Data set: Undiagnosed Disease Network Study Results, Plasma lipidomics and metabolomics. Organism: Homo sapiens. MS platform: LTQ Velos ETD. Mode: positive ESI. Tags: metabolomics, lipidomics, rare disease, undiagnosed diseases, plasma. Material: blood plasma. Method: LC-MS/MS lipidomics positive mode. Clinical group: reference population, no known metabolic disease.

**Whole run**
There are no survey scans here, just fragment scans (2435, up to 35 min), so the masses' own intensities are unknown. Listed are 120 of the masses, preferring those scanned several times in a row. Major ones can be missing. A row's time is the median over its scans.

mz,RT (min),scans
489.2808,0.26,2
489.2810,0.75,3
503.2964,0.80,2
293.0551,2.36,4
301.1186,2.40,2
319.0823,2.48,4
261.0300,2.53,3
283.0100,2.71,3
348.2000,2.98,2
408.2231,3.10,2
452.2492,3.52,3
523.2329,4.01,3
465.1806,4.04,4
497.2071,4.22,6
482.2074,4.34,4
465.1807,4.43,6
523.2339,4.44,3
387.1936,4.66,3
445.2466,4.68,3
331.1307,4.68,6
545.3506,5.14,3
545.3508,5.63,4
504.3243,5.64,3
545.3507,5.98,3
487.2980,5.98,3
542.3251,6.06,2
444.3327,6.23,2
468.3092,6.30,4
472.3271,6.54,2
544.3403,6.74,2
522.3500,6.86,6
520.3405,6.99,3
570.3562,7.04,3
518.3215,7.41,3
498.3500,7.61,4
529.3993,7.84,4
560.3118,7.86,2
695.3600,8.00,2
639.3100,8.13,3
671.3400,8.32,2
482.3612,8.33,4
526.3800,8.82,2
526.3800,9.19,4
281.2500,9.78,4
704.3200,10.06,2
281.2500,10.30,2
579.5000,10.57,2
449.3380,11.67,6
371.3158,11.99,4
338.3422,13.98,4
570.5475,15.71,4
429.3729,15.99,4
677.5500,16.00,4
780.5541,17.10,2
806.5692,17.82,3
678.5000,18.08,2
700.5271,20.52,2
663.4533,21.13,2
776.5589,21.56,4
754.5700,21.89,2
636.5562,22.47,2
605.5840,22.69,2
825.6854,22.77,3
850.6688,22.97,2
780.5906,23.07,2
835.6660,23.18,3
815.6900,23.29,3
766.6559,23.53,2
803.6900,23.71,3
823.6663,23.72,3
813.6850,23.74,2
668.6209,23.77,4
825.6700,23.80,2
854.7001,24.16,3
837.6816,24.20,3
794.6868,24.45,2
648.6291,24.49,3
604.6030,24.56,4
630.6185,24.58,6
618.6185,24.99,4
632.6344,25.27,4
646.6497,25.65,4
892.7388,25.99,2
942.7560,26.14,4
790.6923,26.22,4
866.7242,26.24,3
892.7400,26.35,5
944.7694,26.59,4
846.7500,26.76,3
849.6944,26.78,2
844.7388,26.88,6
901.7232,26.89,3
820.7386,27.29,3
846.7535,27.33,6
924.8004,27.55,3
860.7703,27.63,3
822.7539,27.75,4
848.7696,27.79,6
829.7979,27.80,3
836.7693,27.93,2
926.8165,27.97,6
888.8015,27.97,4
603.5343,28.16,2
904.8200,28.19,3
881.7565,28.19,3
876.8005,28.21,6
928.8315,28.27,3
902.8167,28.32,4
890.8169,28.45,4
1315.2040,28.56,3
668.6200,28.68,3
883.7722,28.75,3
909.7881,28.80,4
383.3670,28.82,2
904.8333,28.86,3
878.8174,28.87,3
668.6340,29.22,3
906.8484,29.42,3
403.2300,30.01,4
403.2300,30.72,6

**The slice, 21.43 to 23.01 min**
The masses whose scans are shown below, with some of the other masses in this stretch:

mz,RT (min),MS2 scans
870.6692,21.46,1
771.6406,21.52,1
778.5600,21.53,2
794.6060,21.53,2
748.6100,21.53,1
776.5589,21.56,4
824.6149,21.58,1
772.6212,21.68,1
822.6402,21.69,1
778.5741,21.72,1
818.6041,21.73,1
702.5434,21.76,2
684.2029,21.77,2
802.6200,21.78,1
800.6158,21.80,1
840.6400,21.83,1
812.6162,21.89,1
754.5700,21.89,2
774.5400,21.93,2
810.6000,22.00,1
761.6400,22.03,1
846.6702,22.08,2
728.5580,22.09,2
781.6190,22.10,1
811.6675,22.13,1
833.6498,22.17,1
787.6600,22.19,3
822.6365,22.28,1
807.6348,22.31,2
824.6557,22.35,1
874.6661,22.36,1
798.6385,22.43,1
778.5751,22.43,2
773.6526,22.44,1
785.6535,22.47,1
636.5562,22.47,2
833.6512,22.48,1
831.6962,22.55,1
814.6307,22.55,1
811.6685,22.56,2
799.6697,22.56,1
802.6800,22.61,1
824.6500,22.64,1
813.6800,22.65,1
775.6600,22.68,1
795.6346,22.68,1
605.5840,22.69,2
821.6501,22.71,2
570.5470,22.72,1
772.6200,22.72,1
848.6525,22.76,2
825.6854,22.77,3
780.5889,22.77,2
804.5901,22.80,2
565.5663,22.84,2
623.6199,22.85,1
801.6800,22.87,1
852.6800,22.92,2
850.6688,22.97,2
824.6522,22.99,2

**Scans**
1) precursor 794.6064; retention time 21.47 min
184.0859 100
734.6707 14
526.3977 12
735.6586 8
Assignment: Tentative composition C46H85NO7P+. This scan alone may not settle the call. Estimated probability 0.65.

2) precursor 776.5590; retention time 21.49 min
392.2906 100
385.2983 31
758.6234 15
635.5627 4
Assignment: Tentative composition C45H79NO7P+. Estimated probability 0.81.
Peak formulas, by exact mass:
- m/z 392.2906 C20H43NO4P+
- m/z 385.2983 C25H39NO2+•

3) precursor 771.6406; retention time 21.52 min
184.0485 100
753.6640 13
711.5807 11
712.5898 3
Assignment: Tentative composition C44H88N2O6P+. This scan alone may not settle the call.

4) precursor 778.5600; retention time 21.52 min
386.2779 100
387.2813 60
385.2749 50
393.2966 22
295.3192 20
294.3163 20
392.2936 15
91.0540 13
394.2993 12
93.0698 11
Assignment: Low-mass fragments fit 93.0698 C7H9+, 91.0540 C7H7+. No confident formula. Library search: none.

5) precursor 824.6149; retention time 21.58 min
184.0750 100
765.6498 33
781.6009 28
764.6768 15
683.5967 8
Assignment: Composition C47H87NO8P+; not identified further. Estimated probability 0.93.
Peak formulas, by exact mass:
- m/z 781.6009 C45H84NO7P+•
- m/z 683.5967 C45H79O4+
- m/z 184.0750 C12H10NO+

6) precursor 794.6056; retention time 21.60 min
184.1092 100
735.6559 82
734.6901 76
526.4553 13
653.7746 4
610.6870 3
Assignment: Tentative composition C46H85NO7P+. Much of the strong signal is not assigned to this ion.

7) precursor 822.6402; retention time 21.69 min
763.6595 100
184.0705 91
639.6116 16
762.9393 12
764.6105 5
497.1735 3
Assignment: Tentative composition C48H89NO7P+. This scan alone may not settle the call.

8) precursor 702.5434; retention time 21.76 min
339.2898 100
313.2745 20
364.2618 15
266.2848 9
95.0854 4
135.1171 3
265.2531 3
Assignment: Likely formula C39H76NO7P ([M+H]+, ion C39H77NO7P+). Estimated probability 0.99. Likely class: Glycerophospholipids.
Peak formulas, by exact mass:
- m/z 339.2898 C21H39O3+
- m/z 313.2745 C19H37O3+
- m/z 266.2848 C18H36N+

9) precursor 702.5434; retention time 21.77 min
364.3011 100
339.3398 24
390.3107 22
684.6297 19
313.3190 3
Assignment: Likely formula C39H76NO7P ([M+H]+, ion C39H77NO7P+). Estimated probability 0.92. Likely class: Glycerophospholipids. This scan alone may not settle the call.
Peak formulas, by exact mass:
- m/z 364.3011 C26H38N+

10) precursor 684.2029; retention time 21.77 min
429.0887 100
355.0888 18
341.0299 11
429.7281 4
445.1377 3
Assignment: Likely siloxane background ion. This scan alone may not settle the call. Estimated probability 0.93.

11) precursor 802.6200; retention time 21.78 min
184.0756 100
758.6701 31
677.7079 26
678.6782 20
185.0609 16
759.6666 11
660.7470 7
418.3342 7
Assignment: Tentative composition C45H87NO8P+. What was isolated is the M+2 isotope of that ion. Estimated probability 0.50.

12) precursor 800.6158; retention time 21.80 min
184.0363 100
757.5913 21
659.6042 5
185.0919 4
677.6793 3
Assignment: Likely formula C45H86NO8P ([M+H]+, ion C45H87NO8P+). Estimated probability 0.96.
Peak formulas, by exact mass:
- m/z 184.0363 C4H11NO5P+

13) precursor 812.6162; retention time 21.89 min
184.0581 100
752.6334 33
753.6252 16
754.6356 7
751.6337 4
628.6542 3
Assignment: Composition C46H87NO8P+; not identified further. This scan alone may not settle the call.

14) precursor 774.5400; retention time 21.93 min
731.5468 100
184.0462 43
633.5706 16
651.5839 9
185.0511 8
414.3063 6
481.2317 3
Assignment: Tentative composition C43H78NNaO7P+. This scan alone may not settle the call. Much of the strong signal is not assigned to this ion.

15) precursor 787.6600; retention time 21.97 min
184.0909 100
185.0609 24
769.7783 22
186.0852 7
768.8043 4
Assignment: Tentative composition C45H90N2O6P+. What was isolated is the M+2 isotope of that ion.

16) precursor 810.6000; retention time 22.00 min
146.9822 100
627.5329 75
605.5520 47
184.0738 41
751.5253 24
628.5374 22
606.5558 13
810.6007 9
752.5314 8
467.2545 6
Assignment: Composition C44H86NNaO8P+; not identified further. This scan alone may not settle the call. Estimated probability 0.92.
Peak formulas, by exact mass:
- m/z 810.6007 C44H86NNaO8P+ (precursor)
- m/z 751.5253 C41H77NaO8P+
- m/z 467.2545 C23H41NaO6P+
- m/z 146.9822 C2H5NaO4P+

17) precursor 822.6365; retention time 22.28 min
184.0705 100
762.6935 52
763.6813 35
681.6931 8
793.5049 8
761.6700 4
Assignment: Tentative composition C48H89NO7P+. This scan alone may not settle the call.

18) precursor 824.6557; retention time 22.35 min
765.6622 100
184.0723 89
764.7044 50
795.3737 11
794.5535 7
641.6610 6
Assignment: Level 3: PC O-40:4 | C48H90NO7P | [M+H]+.
Peak formulas, by exact mass:
- m/z 641.6610 C45H85O+

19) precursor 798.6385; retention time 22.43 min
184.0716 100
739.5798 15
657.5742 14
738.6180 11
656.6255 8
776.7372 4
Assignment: Tentative composition C46H89NO7P+.

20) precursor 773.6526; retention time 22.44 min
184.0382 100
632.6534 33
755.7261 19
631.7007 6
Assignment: Tentatively the lipid PE-Cer 42:1;O2 (C44H89N2O6P, [M+H]+). This scan alone may not settle the call. Estimated probability 0.68.
Peak formulas, by exact mass:
- m/z 184.0382 C4H11NO5P+

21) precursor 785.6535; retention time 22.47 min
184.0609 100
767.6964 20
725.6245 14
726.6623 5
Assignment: Composition C45H90N2O6P+; not identified further.

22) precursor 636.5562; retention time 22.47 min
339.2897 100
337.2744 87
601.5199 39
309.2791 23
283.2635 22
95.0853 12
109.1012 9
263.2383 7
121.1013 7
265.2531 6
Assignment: diacylglycerol; DG 18:1_18:2; C39H70O5; [M+NH4]+.
Peak formulas, by exact mass:
- m/z 601.5199 C39H69O4+
- m/z 339.2897 C21H39O3+
- m/z 337.2744 C21H37O3+
- m/z 309.2791 C20H37O2+
- m/z 283.2635 C18H35O2+
- m/z 265.2531 C18H33O+
- m/z 263.2383 C18H31O+
- m/z 121.1013 C9H13+
- m/z 109.1012 C8H13+
- m/z 95.0853 C7H11+

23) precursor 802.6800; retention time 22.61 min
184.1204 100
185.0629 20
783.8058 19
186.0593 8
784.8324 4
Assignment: Tentative composition C45H93N3O6P+. Another ion of the same compound would help confirm this. Estimated probability 0.59.

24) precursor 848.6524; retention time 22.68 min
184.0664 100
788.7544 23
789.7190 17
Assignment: Tentative composition C50H91NO7P+. This scan alone may not settle the call.

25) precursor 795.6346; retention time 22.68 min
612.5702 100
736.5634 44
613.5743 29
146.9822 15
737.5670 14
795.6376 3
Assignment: Likely formula C44H89N2O6P ([M+Na]+, ion C44H89N2NaO6P+). Estimated probability 0.78.
Peak formulas, by exact mass:
- m/z 795.6376 C44H89N2NaO6P+ (precursor)
- m/z 736.5634 C41H80NNaO6P+
- m/z 146.9822 C2H5NaO4P+

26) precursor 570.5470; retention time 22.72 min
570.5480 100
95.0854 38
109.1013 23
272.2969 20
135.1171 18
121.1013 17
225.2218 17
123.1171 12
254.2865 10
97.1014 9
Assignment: Tentative composition C35H72NO4+. This scan alone may not settle the call. Estimated probability 0.76.
Peak formulas, by exact mass:
- m/z 570.5480 C35H72NO4+ (precursor)
- m/z 225.2218 C15H29O+
- m/z 135.1171 C10H15+
- m/z 123.1171 C9H15+
- m/z 121.1013 C9H13+
- m/z 109.1013 C8H13+
- m/z 97.1014 C7H13+
- m/z 95.0854 C7H11+

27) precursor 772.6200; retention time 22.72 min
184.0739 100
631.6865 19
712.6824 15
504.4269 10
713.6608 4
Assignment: Lipid: PC O-36:2 (C44H86NO7P, [M+H]+).
Peak formulas, by exact mass:
- m/z 184.0739 C5H15NO4P+

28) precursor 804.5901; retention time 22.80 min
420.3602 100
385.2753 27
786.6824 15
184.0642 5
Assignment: Composition C47H83NO7P+; not identified further. This scan alone may not settle the call. Estimated probability 0.98.
Peak formulas, by exact mass:
- m/z 420.3602 C23H51NO3P+
- m/z 385.2753 C25H37O3+

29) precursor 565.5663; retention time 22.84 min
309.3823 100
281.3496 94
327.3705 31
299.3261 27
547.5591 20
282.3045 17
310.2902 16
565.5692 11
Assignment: Tentative composition C36H73N2O2+. This scan alone may not settle the call. Much of the strong signal is not assigned to this ion.

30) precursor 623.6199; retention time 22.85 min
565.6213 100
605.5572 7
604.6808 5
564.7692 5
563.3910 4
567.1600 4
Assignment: Likely inorganic or metal-containing ion. This scan alone may not settle the call. Estimated probability 0.78.

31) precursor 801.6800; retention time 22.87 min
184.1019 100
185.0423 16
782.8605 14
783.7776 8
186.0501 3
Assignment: Tentatively the lipid SM 41:1;O2 (C46H93N2O6P, [M+H]+). Another ion of the same compound would help confirm this. Estimated probability 0.54.

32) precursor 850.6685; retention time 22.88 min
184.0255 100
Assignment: Composition C50H93NO7P+; not identified further. This scan alone may not settle the call.

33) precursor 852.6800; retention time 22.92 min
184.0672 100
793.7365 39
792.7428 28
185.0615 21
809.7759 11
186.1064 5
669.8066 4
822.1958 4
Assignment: Composition C50H95NO7P+; not identified further. This scan alone may not settle the call.

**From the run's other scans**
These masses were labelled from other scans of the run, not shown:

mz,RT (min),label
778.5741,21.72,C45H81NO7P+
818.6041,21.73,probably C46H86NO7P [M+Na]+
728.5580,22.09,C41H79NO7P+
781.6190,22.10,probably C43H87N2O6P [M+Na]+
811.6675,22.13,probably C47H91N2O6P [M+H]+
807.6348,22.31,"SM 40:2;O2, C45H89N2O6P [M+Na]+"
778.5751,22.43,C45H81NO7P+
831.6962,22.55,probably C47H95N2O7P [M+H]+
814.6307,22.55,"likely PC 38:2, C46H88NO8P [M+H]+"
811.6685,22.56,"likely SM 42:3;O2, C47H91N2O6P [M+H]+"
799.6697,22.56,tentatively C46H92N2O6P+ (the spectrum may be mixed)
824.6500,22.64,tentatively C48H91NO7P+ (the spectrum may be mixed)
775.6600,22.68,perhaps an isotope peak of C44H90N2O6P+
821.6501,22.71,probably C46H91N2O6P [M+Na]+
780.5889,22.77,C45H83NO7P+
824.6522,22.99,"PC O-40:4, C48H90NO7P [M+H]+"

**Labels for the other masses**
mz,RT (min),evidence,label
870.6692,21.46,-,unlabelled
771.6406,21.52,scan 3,tentatively C44H88N2O6P+
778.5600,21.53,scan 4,unlabelled
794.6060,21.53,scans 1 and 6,tentatively C46H85NO7P+
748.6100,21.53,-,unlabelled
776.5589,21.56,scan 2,tentatively C45H79NO7P+
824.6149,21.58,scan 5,C47H87NO8P+
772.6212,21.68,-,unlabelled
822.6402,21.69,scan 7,tentatively C48H89NO7P+
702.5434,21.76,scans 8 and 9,probably C39H76NO7P [M+H]+
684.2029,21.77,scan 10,probably a siloxane background ion
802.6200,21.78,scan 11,perhaps an isotope peak of C45H87NO8P+
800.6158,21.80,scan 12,probably C45H86NO8P [M+H]+
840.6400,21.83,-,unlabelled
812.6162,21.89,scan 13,probably C46H87NO8P+
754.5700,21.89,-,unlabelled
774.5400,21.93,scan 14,tentatively C43H78NNaO7P+ (the spectrum may be mixed)
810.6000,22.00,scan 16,probably C44H86NNaO8P+
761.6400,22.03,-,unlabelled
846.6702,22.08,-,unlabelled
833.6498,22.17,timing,probably [M+Na]+ of the molecule that gives 811.6675 (C47H91N2O6P)
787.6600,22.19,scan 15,perhaps an isotope peak of C45H90N2O6P+
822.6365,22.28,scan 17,tentatively C48H89NO7P+
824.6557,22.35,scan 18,"PC O-40:4, C48H90NO7P [M+H]+"
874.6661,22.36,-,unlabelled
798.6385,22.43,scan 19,tentatively C46H89NO7P+
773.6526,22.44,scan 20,"tentatively PE-Cer 42:1;O2, C44H89N2O6P [M+H]+"
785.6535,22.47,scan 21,probably C45H90N2O6P+
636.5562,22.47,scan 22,"DG 18:1_18:2, C39H70O5 [M+NH4]+"
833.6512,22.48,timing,probably [M+Na]+ of the molecule that gives 811.6685 (likely SM 42:3;O2)
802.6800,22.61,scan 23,tentatively C45H93N3O6P+
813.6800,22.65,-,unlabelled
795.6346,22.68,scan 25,probably C44H89N2O6P [M+Na]+
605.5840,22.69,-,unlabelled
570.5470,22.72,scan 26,tentatively C35H72NO4+
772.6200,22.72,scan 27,"PC O-36:2, C44H86NO7P [M+H]+"
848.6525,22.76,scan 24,tentatively C50H91NO7P+
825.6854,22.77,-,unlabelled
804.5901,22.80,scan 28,probably C47H83NO7P+
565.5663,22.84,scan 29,tentatively C36H73N2O2+ (the spectrum may be mixed)
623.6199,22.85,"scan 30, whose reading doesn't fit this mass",unlabelled
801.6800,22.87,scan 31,"tentatively SM 41:1;O2, C46H93N2O6P [M+H]+"
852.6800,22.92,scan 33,probably C50H95NO7P+
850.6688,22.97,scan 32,probably C50H93NO7P+

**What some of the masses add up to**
- At 22.13 min, 2 masses probably come from one molecule, C47H91N2O6P: 811.6675 [M+H]+ and 833.6498 [M+Na]+.
- At 22.56 min, 2 masses probably come from one molecule, likely SM 42:3;O2 (C47H91N2O6P): 811.6685 [M+H]+ and 833.6512 [M+Na]+.